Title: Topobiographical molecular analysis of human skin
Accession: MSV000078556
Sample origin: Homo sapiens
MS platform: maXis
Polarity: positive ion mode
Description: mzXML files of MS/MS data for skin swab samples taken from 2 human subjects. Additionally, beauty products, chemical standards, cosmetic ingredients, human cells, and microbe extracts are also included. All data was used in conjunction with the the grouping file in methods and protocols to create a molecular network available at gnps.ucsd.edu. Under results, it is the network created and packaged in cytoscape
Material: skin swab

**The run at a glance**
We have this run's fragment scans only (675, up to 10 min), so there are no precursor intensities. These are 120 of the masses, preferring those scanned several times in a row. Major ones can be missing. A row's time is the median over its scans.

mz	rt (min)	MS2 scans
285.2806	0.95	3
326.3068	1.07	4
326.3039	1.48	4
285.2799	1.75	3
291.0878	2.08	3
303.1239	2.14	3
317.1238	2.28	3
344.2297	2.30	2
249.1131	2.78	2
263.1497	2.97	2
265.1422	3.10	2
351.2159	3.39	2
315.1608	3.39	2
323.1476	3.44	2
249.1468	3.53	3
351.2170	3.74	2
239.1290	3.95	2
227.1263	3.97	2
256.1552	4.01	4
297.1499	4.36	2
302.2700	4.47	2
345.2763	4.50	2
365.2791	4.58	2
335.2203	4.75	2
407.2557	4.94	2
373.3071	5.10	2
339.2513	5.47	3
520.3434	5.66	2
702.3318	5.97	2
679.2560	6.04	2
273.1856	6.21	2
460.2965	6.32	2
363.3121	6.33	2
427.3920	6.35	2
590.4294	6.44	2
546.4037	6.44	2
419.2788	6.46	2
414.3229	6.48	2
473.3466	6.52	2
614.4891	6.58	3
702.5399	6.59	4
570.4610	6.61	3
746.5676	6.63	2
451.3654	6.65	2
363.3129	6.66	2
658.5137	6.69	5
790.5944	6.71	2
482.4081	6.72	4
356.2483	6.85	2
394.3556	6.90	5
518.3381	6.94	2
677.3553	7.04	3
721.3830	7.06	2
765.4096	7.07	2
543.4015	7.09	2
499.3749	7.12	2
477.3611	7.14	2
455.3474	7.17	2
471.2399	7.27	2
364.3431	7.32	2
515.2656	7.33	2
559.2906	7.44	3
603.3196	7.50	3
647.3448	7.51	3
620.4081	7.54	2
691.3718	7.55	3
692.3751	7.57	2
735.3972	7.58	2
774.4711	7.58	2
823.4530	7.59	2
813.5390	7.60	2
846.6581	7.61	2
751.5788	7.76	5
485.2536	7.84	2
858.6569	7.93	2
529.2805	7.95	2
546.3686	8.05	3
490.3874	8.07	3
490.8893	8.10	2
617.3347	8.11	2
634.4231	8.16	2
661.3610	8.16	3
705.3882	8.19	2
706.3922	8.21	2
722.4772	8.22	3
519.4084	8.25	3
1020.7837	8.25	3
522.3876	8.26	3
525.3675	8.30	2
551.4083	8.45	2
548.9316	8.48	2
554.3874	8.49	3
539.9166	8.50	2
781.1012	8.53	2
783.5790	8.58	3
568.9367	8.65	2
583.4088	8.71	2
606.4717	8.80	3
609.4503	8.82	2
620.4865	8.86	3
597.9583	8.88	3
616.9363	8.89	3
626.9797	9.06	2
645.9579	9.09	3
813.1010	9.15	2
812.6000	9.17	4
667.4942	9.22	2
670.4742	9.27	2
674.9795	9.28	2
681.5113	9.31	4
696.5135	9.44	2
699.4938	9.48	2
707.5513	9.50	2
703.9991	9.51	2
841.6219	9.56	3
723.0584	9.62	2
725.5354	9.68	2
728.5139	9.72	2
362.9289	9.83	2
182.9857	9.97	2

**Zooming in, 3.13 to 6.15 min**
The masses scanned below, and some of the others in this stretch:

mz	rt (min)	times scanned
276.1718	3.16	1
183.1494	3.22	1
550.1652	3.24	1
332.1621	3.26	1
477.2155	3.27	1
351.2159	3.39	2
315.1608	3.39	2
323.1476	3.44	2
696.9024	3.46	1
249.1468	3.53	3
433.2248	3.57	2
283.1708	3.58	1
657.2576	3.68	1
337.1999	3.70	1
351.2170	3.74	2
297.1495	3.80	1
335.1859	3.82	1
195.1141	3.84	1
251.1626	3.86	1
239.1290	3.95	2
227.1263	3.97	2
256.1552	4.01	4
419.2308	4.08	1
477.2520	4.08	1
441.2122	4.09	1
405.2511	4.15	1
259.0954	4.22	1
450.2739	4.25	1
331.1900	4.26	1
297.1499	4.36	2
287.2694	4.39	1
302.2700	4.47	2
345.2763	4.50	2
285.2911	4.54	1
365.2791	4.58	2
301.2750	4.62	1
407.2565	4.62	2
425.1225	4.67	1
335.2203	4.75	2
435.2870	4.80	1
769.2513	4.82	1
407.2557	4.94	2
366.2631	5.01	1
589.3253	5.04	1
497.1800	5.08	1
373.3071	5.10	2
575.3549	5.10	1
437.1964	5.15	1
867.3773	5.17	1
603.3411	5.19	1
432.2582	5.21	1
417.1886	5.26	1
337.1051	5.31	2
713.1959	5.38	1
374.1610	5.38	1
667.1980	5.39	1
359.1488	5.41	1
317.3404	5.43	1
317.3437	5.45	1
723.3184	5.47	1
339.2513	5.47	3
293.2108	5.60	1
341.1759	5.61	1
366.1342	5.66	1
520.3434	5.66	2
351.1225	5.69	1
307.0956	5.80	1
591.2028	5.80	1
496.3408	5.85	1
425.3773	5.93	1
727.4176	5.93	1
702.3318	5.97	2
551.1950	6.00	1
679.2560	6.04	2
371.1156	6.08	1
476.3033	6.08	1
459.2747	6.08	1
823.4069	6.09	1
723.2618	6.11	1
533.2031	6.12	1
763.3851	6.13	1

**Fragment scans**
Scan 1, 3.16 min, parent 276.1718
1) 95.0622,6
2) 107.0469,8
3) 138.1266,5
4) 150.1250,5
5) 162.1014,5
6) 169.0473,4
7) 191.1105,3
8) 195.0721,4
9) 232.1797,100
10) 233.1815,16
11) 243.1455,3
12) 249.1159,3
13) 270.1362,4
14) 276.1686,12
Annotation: Ion formula probably C15H22N3O2+. This scan alone may not settle the call.
Fragment ions: 276.1686 C15H22N3O2+ precursor | 232.1797 C14H22N3+ (CO2 lost) | 162.1014 C9H12N3+ (C6H10O2 lost) | 150.1250 C10H16N+ (C5H6N2O2 lost) | 138.1266 C9H16N+ (C6H6N2O2 lost)
Possible structures for C15H21N3O2 [M+H]+ (probability): CCCCCc1cccn1C(Cc1cnc[nH]1)C(=O)O (in silico), p=0.10 | other, p=0.90

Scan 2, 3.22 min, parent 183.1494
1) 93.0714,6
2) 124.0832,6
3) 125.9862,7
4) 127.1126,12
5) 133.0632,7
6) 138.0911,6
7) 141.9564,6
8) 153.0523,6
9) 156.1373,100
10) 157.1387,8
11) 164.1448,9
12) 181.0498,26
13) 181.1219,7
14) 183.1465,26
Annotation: C10H19N2O+; most likely C10H18N2O as [M+H]+. No structure assigned. This scan alone may not settle the call.
Fragment ions: 183.1465 C10H19N2O+ precursor | 156.1373 C9H18NO+ (HCN lost) | 138.0911 C8H12NO+ (C2H7N lost) | 127.1126 C8H15O+ (C2H4N2 lost)

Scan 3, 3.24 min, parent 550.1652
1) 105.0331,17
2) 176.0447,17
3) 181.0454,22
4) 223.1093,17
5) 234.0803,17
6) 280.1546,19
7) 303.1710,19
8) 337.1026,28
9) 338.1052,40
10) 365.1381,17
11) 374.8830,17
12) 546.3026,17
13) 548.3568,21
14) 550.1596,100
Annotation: [M+Na]+ of C27H29NO10; best candidate, uncertain: Pirozadil, COc1cc(C(=O)OCc2cccc(COC(=O)c3cc(OC)c(OC)c(OC)c3)n2)cc(OC)c1OC.
Fragment ions: 550.1596 C27H29NNaO10+ precursor | 280.1546 C15H22NO4+ | 181.0454 C7H10NaO4+ | 176.0447 C11H7NNa+ | 105.0331 C7H5O+
Possible structures for C27H29NO10 [M+Na]+ (probability): Pirozadil, COc1cc(C(=O)OCc2cccc(COC(=O)c3cc(OC)c(OC)c(OC)c3)n2)cc(OC)c1OC, p=0.56 | other, p=0.44

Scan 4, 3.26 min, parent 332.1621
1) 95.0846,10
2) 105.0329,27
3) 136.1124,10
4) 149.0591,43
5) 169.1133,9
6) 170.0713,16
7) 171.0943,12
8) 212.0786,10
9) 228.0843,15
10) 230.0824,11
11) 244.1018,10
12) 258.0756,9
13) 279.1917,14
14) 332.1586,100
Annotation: Ion formula probably C16H27ClNO4+. This spectrum alone may not be enough to confirm it.
Fragment ions: 332.1586 C16H27ClNO4+ precursor | 171.0943 C10H16Cl+ (C6H11NO4 lost) | 170.0713 C9H13ClN+ (C7H14O4 lost) | 149.0591 C9H9O2+ | 105.0329 C7H5O+ | 95.0846 C7H11+

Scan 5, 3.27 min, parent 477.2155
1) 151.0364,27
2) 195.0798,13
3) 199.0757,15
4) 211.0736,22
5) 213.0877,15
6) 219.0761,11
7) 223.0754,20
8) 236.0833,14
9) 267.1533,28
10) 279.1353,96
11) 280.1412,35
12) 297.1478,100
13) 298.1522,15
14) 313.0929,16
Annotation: Ion formula probably C25H33O9+. This scan alone may not settle the call.
Fragment ions: 313.0929 C14H17O8+ (C11H16O lost) | 297.1478 C19H21O3+ (C6H12O6 lost) | 279.1353 C19H19O2+ (C6H14O7 lost) | 223.0754 C15H11O2+ | 213.0877 C14H13O2+ | 211.0736 C14H11O2+ | 199.0757 C13H11O2+ | 195.0798 C14H11O+ | 151.0364 C8H7O3+

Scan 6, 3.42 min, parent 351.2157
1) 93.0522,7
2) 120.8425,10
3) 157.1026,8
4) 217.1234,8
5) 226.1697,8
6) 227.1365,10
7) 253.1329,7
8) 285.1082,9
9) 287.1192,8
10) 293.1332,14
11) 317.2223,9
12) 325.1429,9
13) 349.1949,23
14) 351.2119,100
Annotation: Ion formula probably C20H31O5+. This scan alone may not settle the call.

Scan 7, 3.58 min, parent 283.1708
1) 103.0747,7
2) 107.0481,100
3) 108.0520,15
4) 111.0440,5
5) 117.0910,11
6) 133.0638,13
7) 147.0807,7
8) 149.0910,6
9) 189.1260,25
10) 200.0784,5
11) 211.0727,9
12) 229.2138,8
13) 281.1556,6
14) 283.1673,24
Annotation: Ion formula probably C19H23O2+. This scan alone may not settle the call.
Fragment ions: 283.1673 C19H23O2+ precursor | 211.0727 C14H11O2+ (C5H12 lost) | 189.1260 C13H17O+ (C6H6O lost) | 147.0807 C10H11O+ (C9H12O lost) | 133.0638 C9H9O+ (C10H14O lost) | 117.0910 C6H13O2+ (C13H10 lost) | 111.0440 C6H7O2+ (C13H16 lost) | 107.0481 C7H7O+ (C12H16O lost) | 103.0747 C5H11O2+ (C14H12 lost)

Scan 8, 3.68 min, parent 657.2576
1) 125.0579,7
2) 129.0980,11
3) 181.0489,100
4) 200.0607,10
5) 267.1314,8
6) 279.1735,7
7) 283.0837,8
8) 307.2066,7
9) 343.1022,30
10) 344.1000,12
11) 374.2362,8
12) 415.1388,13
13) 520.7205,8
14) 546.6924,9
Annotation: Ion formula probably C34H41O13+. This scan alone may not settle the call.
Fragment ions: 343.1022 C15H19O9+ | 279.1735 C20H23O+ | 181.0489 C9H9O4+ | 125.0579 C7H9O2+

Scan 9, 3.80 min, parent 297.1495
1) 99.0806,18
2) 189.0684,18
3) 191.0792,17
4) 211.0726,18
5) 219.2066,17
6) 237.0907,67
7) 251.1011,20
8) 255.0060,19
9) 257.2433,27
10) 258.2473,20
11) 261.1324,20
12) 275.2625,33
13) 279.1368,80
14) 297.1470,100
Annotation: Ion formula probably C19H21O3+.

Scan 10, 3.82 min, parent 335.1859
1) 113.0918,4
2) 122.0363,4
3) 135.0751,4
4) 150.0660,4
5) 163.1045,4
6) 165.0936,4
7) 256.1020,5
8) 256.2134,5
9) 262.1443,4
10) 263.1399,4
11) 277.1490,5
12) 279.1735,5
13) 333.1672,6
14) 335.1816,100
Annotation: Ion formula probably C17H28NaO5+. Another ion of the same compound would help confirm this.

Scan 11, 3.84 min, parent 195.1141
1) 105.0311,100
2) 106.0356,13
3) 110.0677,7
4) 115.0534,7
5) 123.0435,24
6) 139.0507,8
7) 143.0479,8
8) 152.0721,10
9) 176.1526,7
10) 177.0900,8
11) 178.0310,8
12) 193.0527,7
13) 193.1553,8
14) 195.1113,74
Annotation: Ion formula probably C10H15N2O2+. This scan alone may not settle the call.
Fragment ions: 195.1113 C10H15N2O2+ precursor | 139.0507 C6H7N2O2+ (C4H8 lost) | 123.0435 C7H7O2+ (C3H8N2 lost) | 115.0534 C9H7+ | 105.0311 C7H5O+ (C3H10N2O lost)

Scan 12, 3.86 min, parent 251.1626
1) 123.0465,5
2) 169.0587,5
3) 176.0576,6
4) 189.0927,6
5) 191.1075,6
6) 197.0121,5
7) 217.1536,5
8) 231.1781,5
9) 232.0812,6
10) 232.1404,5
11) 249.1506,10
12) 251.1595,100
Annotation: Ion formula probably C15H23O3+. This scan alone may not settle the call.

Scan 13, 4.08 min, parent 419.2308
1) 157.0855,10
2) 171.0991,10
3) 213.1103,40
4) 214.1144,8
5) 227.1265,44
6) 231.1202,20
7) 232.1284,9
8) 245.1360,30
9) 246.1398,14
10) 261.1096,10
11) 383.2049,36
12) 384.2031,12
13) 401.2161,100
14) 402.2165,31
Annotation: Ion formula probably C20H35O9+.
Fragment ions: 401.2161 C20H33O8+ (H2O lost) | 383.2049 C20H31O7+ (2 H2O lost) | 245.1360 C12H21O5+ (C8H14O4 lost) | 231.1202 C11H19O5+ (C9H16O4 lost) | 227.1265 C12H19O4+ (C8H16O5 lost) | 213.1103 C11H17O4+ | 171.0991 C9H15O3+ | 157.0855 C8H13O3+

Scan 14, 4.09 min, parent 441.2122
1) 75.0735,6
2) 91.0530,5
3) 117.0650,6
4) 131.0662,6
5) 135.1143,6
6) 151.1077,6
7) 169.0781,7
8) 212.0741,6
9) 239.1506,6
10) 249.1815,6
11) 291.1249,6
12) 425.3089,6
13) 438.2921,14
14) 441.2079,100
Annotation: Ion formula probably C20H34NaO9+. Another ion of the same compound would help confirm this.

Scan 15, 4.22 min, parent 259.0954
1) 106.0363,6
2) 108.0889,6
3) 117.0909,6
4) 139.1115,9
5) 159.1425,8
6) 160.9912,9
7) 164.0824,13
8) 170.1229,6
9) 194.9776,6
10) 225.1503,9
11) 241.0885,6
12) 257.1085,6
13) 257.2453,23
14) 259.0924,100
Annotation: Ion formula probably C13H16NaO4+. Another ion of the same compound would help confirm this.

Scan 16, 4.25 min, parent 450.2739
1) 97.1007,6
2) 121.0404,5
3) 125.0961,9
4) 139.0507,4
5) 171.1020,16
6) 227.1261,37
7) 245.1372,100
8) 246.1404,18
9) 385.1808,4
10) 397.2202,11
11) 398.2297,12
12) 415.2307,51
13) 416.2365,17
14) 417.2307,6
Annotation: Ion formula probably C21H40NO9+.
Fragment ions: 415.2307 C21H35O8+ (H2O + NH3 lost) | 397.2202 C21H33O7+ (2 H2O + NH3 lost) | 245.1372 C12H21O5+ | 227.1261 C12H19O4+ | 171.1020 C9H15O3+ | 125.0961 C8H13O+ | 97.1007 C7H13+

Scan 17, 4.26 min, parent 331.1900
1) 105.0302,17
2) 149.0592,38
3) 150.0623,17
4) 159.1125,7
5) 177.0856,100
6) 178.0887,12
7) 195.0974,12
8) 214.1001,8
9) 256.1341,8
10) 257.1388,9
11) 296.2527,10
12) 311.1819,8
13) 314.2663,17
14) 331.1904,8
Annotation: Ion formula probably C18H28NaO4+. This scan alone may not settle the call.
Fragment ions: 195.0974 C9H16NaO3+ (C9H12O lost) | 177.0856 C9H14NaO2+ (C9H14O2 lost) | 149.0592 C9H9O2+ (C9H19NaO2 lost) | 105.0302 C5H6NaO+

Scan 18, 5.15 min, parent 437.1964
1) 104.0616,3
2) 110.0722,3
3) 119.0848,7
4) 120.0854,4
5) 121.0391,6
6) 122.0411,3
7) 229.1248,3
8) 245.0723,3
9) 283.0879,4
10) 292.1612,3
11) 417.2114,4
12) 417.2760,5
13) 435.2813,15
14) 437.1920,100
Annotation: Ion formula probably C24H30NaO6+. Another ion of the same compound would help confirm this.

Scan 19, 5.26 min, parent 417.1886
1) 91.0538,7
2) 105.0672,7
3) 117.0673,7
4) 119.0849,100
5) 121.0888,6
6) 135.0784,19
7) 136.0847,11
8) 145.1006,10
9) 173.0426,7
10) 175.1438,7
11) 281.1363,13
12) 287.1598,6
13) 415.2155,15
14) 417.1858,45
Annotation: Ion formula probably C23H29O7+. This scan alone may not settle the call.
Fragment ions: 417.1858 C23H29O7+ precursor | 287.1598 C18H23O3+ (C5H6O4 lost) | 281.1363 C15H21O5+ (C8H8O2 lost) | 173.0426 C7H9O5+ | 145.1006 C11H13+ | 135.0784 C9H11O+ | 119.0849 C9H11+ | 91.0538 C7H7+

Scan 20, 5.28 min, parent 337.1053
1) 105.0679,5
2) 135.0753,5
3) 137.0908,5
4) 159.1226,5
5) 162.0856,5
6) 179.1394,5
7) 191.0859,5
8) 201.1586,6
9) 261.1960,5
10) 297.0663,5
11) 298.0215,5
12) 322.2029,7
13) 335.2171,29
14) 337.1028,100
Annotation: The ion is C18H18NaO5+. Another ion of the same compound would help confirm this.

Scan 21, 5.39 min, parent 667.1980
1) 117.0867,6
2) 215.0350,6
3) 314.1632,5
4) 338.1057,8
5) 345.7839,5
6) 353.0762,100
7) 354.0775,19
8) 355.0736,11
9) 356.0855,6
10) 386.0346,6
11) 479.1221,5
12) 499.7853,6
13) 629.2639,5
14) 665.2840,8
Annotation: Ion formula probably C32H36NaO14+. This scan alone may not settle the call.
Fragment ions: 215.0350 C12H7O4+

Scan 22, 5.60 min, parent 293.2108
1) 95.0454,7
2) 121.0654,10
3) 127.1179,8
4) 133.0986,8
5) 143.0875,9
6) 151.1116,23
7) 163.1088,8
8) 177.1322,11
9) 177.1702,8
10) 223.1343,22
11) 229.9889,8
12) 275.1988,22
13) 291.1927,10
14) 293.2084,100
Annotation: Ion formula probably C18H29O3+.

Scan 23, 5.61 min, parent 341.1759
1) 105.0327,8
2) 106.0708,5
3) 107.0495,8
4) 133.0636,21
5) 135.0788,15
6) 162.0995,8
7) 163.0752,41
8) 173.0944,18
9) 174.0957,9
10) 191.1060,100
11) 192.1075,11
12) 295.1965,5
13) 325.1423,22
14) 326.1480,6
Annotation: [M+H]+ of C21H24O4; best candidate, uncertain: Bisphenol A diglycidyl ether, CC(C)(c1ccc(OCC2CO2)cc1)c1ccc(OCC2CO2)cc1. This scan alone may not settle the call.
Fragment ions: 325.1423 C20H21O4+ (CH4 lost) | 191.1060 C12H15O2+ (C9H10O2 lost) | 173.0944 C12H13O+ (C9H12O3 lost) | 163.0752 C10H11O2+ (C11H14O2 lost) | 135.0788 C9H11O+ | 133.0636 C9H9O+ | 107.0495 C7H7O+ | 105.0327 C7H5O+
Possible structures for C21H24O4 [M+H]+ (probability): Bisphenol A diglycidyl ether, CC(C)(c1ccc(OCC2CO2)cc1)c1ccc(OCC2CO2)cc1, p=0.62 | CC(C)(c1ccc(OCC2CO2)cc1)c1ccc(C2COOC2)cc1, p=0.03 | other, p=0.35

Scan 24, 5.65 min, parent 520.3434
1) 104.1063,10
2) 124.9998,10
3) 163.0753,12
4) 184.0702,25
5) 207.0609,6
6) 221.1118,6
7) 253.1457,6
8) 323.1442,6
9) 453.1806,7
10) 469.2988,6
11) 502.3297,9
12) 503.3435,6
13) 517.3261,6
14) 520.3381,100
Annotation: Tentatively the lipid LPC 18:2 (C26H50NO7P, [M+H]+). This scan alone may not settle the call.
Fragment ions: 520.3381 C26H51NO7P+ precursor | 502.3297 C26H49NO6P+ (H2O lost) | 184.0702 C5H15NO4P+ | 163.0753 C10H11O2+ | 124.9998 C2H6O4P+ | 104.1063 C5H14NO+

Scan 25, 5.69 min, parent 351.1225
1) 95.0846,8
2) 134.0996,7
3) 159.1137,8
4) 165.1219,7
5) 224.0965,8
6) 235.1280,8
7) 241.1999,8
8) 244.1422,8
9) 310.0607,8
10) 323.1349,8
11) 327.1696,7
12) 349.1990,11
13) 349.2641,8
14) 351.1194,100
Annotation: Ion formula probably C19H20NaO5+. Another ion of the same compound would help confirm this.

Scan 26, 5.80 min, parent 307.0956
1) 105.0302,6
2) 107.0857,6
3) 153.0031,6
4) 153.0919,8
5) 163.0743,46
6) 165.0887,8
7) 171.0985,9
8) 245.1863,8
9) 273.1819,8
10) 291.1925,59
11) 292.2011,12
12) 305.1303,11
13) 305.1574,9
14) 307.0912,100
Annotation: Ion formula probably C17H16NaO4+. Another ion of the same compound would help confirm this.

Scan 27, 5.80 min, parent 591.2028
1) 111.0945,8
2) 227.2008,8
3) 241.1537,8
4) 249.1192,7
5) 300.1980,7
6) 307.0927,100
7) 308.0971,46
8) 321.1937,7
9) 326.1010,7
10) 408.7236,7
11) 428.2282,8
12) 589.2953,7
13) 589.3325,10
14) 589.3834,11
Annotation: Ion formula probably C34H32NaO8+. This scan alone may not settle the call.
Fragment ions: 241.1537 C15H22NaO+

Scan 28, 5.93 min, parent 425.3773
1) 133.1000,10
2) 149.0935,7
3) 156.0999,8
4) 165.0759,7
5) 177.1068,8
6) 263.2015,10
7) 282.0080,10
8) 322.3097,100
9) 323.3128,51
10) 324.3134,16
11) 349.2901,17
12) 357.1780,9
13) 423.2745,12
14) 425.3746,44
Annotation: [M+H]+ of C25H48N2O3; a weak lead is CCCCCCCCC=CCCCCCCCC(=O)NCCC[N+](C)(C)CC(=O)[O-] or something close to it. This scan alone may not settle the call.
Fragment ions: 425.3746 C25H49N2O3+ precursor | 322.3097 C21H40NO+ (C4H9NO2 lost) | 156.0999 C8H14NO2+ | 149.0935 C10H13O+ | 133.1000 C10H13+

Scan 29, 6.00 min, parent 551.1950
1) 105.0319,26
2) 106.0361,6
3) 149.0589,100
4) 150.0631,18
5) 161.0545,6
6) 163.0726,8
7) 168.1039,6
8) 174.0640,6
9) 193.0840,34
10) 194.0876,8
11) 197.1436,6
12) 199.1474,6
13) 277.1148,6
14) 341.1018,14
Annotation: C30H31O10+; most likely C30H30O10 as [M+H]+. No structure assigned. This scan alone may not settle the call.
Fragment ions: 341.1018 C19H17O6+ | 199.1474 C15H19+ | 193.0840 C11H13O3+ | 163.0726 C10H11O2+ | 149.0589 C9H9O2+ | 105.0319 C7H5O+
Possible structures for C30H30O10 [M+H]+ (probability): O=C(OCCOCCOC(=O)c1ccccc1C(=O)OCCOCCOC(=O)c1ccccc1)c1ccccc1 (in silico), p=0.18 | other, p=0.82

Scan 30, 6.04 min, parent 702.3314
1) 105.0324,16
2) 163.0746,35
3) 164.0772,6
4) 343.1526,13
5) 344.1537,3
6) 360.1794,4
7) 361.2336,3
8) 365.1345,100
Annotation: [2M+NH4]+ of C20H22O5; a weak lead is Di(propylene glycol) dibenzoate, CC(COCC(C)OC(=O)c1ccccc1)OC(=O)c1ccccc1 or something close to it. Another ion of the same compound would help confirm this.
Fragment ions: 360.1794 C20H26NO5+ | 343.1526 C20H23O5+ | 163.0746 C10H11O2+ | 105.0324 C7H5O+

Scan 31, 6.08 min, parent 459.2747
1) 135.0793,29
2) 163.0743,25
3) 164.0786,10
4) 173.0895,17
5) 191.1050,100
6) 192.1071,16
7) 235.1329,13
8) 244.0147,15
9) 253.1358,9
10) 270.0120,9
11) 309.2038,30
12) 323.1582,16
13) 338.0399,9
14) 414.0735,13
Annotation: [M+H]+ of C27H38O6; best candidate, uncertain: CCCCOCCOCC(O)COc1ccc(C(C)(C)c2ccc(OCC3CO3)cc2)cc1.
Fragment ions: 309.2038 C18H29O4+ (C9H10O2 lost) | 235.1329 C14H19O3+ | 191.1050 C12H15O2+ | 163.0743 C10H11O2+ | 135.0793 C9H11O+
Possible structures for C27H38O6 [M+H]+ (probability): CCCCOCCOCC(O)COc1ccc(C(C)(C)c2ccc(OCC3CO3)cc2)cc1, p=0.57 | other, p=0.43

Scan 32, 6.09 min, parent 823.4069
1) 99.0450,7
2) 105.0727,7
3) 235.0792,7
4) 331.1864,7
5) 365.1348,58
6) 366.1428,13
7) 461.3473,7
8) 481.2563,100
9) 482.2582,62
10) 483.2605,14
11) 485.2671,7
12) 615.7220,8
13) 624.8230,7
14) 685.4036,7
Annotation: [2M+Na]+ of C20H32O8; a weak lead is (AA-BD)2 cylic, O=C1CCCCC(=O)OCCCCOC(=O)CCCCC(=O)OCCCCO1 or something close to it. Another ion of the same compound would help confirm this.
Fragment ions: 461.3473 C25H49O7+ | 99.0450 C5H7O2+

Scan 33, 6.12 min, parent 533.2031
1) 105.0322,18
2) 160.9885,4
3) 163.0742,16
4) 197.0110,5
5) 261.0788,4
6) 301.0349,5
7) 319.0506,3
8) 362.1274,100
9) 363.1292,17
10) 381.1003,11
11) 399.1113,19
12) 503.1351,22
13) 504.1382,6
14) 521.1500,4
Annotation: [M+H]+ of C26H25FN8O4; best candidate, uncertain: C#CCN(Cc1cc2c(=O)[nH]c(C)nc2cc1C)c1ccc(C(=O)NC(CCc2nn[nH]n2)C(=O)O)c(F)c1. This scan alone may not settle the call.
Possible structures for C26H25FN8O4 [M+H]+ (probability): C#CCN(Cc1cc2c(=O)[nH]c(C)nc2cc1C)c1ccc(C(=O)NC(CCc2nn[nH]n2)C(=O)O)c(F)c1, p=0.61 | other, p=0.39

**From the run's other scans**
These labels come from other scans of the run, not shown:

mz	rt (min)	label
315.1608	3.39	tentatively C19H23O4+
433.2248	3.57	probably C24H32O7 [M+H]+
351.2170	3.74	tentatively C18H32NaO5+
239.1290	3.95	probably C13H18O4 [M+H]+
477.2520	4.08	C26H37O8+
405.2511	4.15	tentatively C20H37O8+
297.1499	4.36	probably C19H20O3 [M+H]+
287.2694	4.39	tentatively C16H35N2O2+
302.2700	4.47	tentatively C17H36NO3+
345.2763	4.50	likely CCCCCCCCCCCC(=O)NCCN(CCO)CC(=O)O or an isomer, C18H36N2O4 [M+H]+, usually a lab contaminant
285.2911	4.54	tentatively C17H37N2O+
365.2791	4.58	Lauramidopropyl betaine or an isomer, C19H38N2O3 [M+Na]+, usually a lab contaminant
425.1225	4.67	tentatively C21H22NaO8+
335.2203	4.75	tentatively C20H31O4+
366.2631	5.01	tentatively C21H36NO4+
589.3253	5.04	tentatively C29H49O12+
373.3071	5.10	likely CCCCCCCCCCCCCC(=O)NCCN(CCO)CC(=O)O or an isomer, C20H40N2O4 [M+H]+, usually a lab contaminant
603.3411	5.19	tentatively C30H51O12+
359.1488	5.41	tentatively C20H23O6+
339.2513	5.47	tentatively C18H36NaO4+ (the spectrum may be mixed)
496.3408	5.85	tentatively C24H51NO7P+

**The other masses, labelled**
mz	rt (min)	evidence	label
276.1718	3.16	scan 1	tentatively C15H22N3O2+
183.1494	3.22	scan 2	probably C10H18N2O [M+H]+
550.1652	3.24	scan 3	tentatively Pirozadil, C27H29NO10 [M+Na]+
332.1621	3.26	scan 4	tentatively C16H27ClNO4+
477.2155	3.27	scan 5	tentatively C25H33O9+
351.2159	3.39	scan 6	tentatively C20H31O5+
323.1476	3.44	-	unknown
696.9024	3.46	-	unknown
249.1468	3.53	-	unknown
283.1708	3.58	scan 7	tentatively C19H23O2+
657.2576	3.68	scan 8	tentatively C34H41O13+
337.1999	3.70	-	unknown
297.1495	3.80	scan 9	tentatively C19H21O3+
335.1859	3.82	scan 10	tentatively C17H28NaO5+
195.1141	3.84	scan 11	tentatively C10H15N2O2+
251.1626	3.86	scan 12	tentatively C15H23O3+
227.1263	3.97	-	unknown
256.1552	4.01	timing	probably [M+NH4]+ of the molecule that gives 239.1290 (C13H18O4)
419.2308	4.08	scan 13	tentatively C20H35O9+
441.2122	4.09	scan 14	tentatively C20H34NaO9+
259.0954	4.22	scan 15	tentatively C13H16NaO4+
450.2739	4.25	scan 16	tentatively C21H40NO9+
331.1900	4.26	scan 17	tentatively C18H28NaO4+
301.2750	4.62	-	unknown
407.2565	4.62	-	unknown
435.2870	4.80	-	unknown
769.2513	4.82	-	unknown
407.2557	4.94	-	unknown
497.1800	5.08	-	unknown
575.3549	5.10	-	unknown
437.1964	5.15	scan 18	tentatively C24H30NaO6+
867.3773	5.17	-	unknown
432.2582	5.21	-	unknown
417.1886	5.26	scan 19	tentatively C23H29O7+
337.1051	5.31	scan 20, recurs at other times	probably C18H18NaO5+ (perhaps background, or a peak's tail)
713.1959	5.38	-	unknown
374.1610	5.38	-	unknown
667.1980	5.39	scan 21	tentatively C32H36NaO14+
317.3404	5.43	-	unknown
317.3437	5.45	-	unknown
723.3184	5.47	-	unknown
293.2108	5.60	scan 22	tentatively C18H29O3+
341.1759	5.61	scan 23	tentatively Bisphenol A diglycidyl ether, C21H24O4 [M+H]+, usually a lab contaminant
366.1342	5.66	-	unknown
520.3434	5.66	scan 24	tentatively LPC 18:2, C26H50NO7P [M+H]+
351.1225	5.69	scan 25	tentatively C19H20NaO5+
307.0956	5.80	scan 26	tentatively C17H16NaO4+
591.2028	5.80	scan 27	tentatively C34H32NaO8+
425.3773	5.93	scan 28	tentatively CCCCCCCCC=CCCCCCCCC(=O)NCCC[N+](C)(C)CC(=O)[O-] or an isomer, C25H48N2O3 [M+H]+, usually a lab contaminant
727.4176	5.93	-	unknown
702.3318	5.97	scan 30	tentatively Di(propylene glycol) dibenzoate or an isomer, C20H22O5 [2M+NH4]+, usually a lab contaminant
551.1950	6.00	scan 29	probably C30H30O10 [M+H]+
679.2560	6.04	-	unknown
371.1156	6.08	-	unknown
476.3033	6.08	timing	probably [M+NH4]+ of the molecule that gives 459.2747 (C27H38O6), usually a lab contaminant
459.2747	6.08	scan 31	tentatively CCCCOCCOCC(O)COc1ccc(C(C)(C)c2ccc(OCC3CO3)cc2)cc1, C27H38O6 [M+H]+, usually a lab contaminant
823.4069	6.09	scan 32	tentatively (AA-BD)2 cylic or an isomer, C20H32O8 [2M+Na]+, usually a lab contaminant
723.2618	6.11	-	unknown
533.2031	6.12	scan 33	tentatively C#CCN(Cc1cc2c(=O)[nH]c(C)nc2cc1C)c1ccc(C(=O)NC(CCc2nn[nH]n2)C(=O)O)c(F)c1, C26H25FN8O4 [M+H]+
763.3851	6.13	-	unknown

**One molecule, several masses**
- At 3.95 min, 2 masses probably come from one molecule, C13H18O4: 239.1290 [M+H]+ and 256.1552 [M+NH4]+.
- At 6.08 min, 2 masses probably come from one molecule, tentatively CCCCOCCOCC(O)COc1ccc(C(C)(C)c2ccc(OCC3CO3)cc2)cc1 (C27H38O6), usually a lab contaminant: 459.2747 [M+H]+ and 476.3033 [M+NH4]+.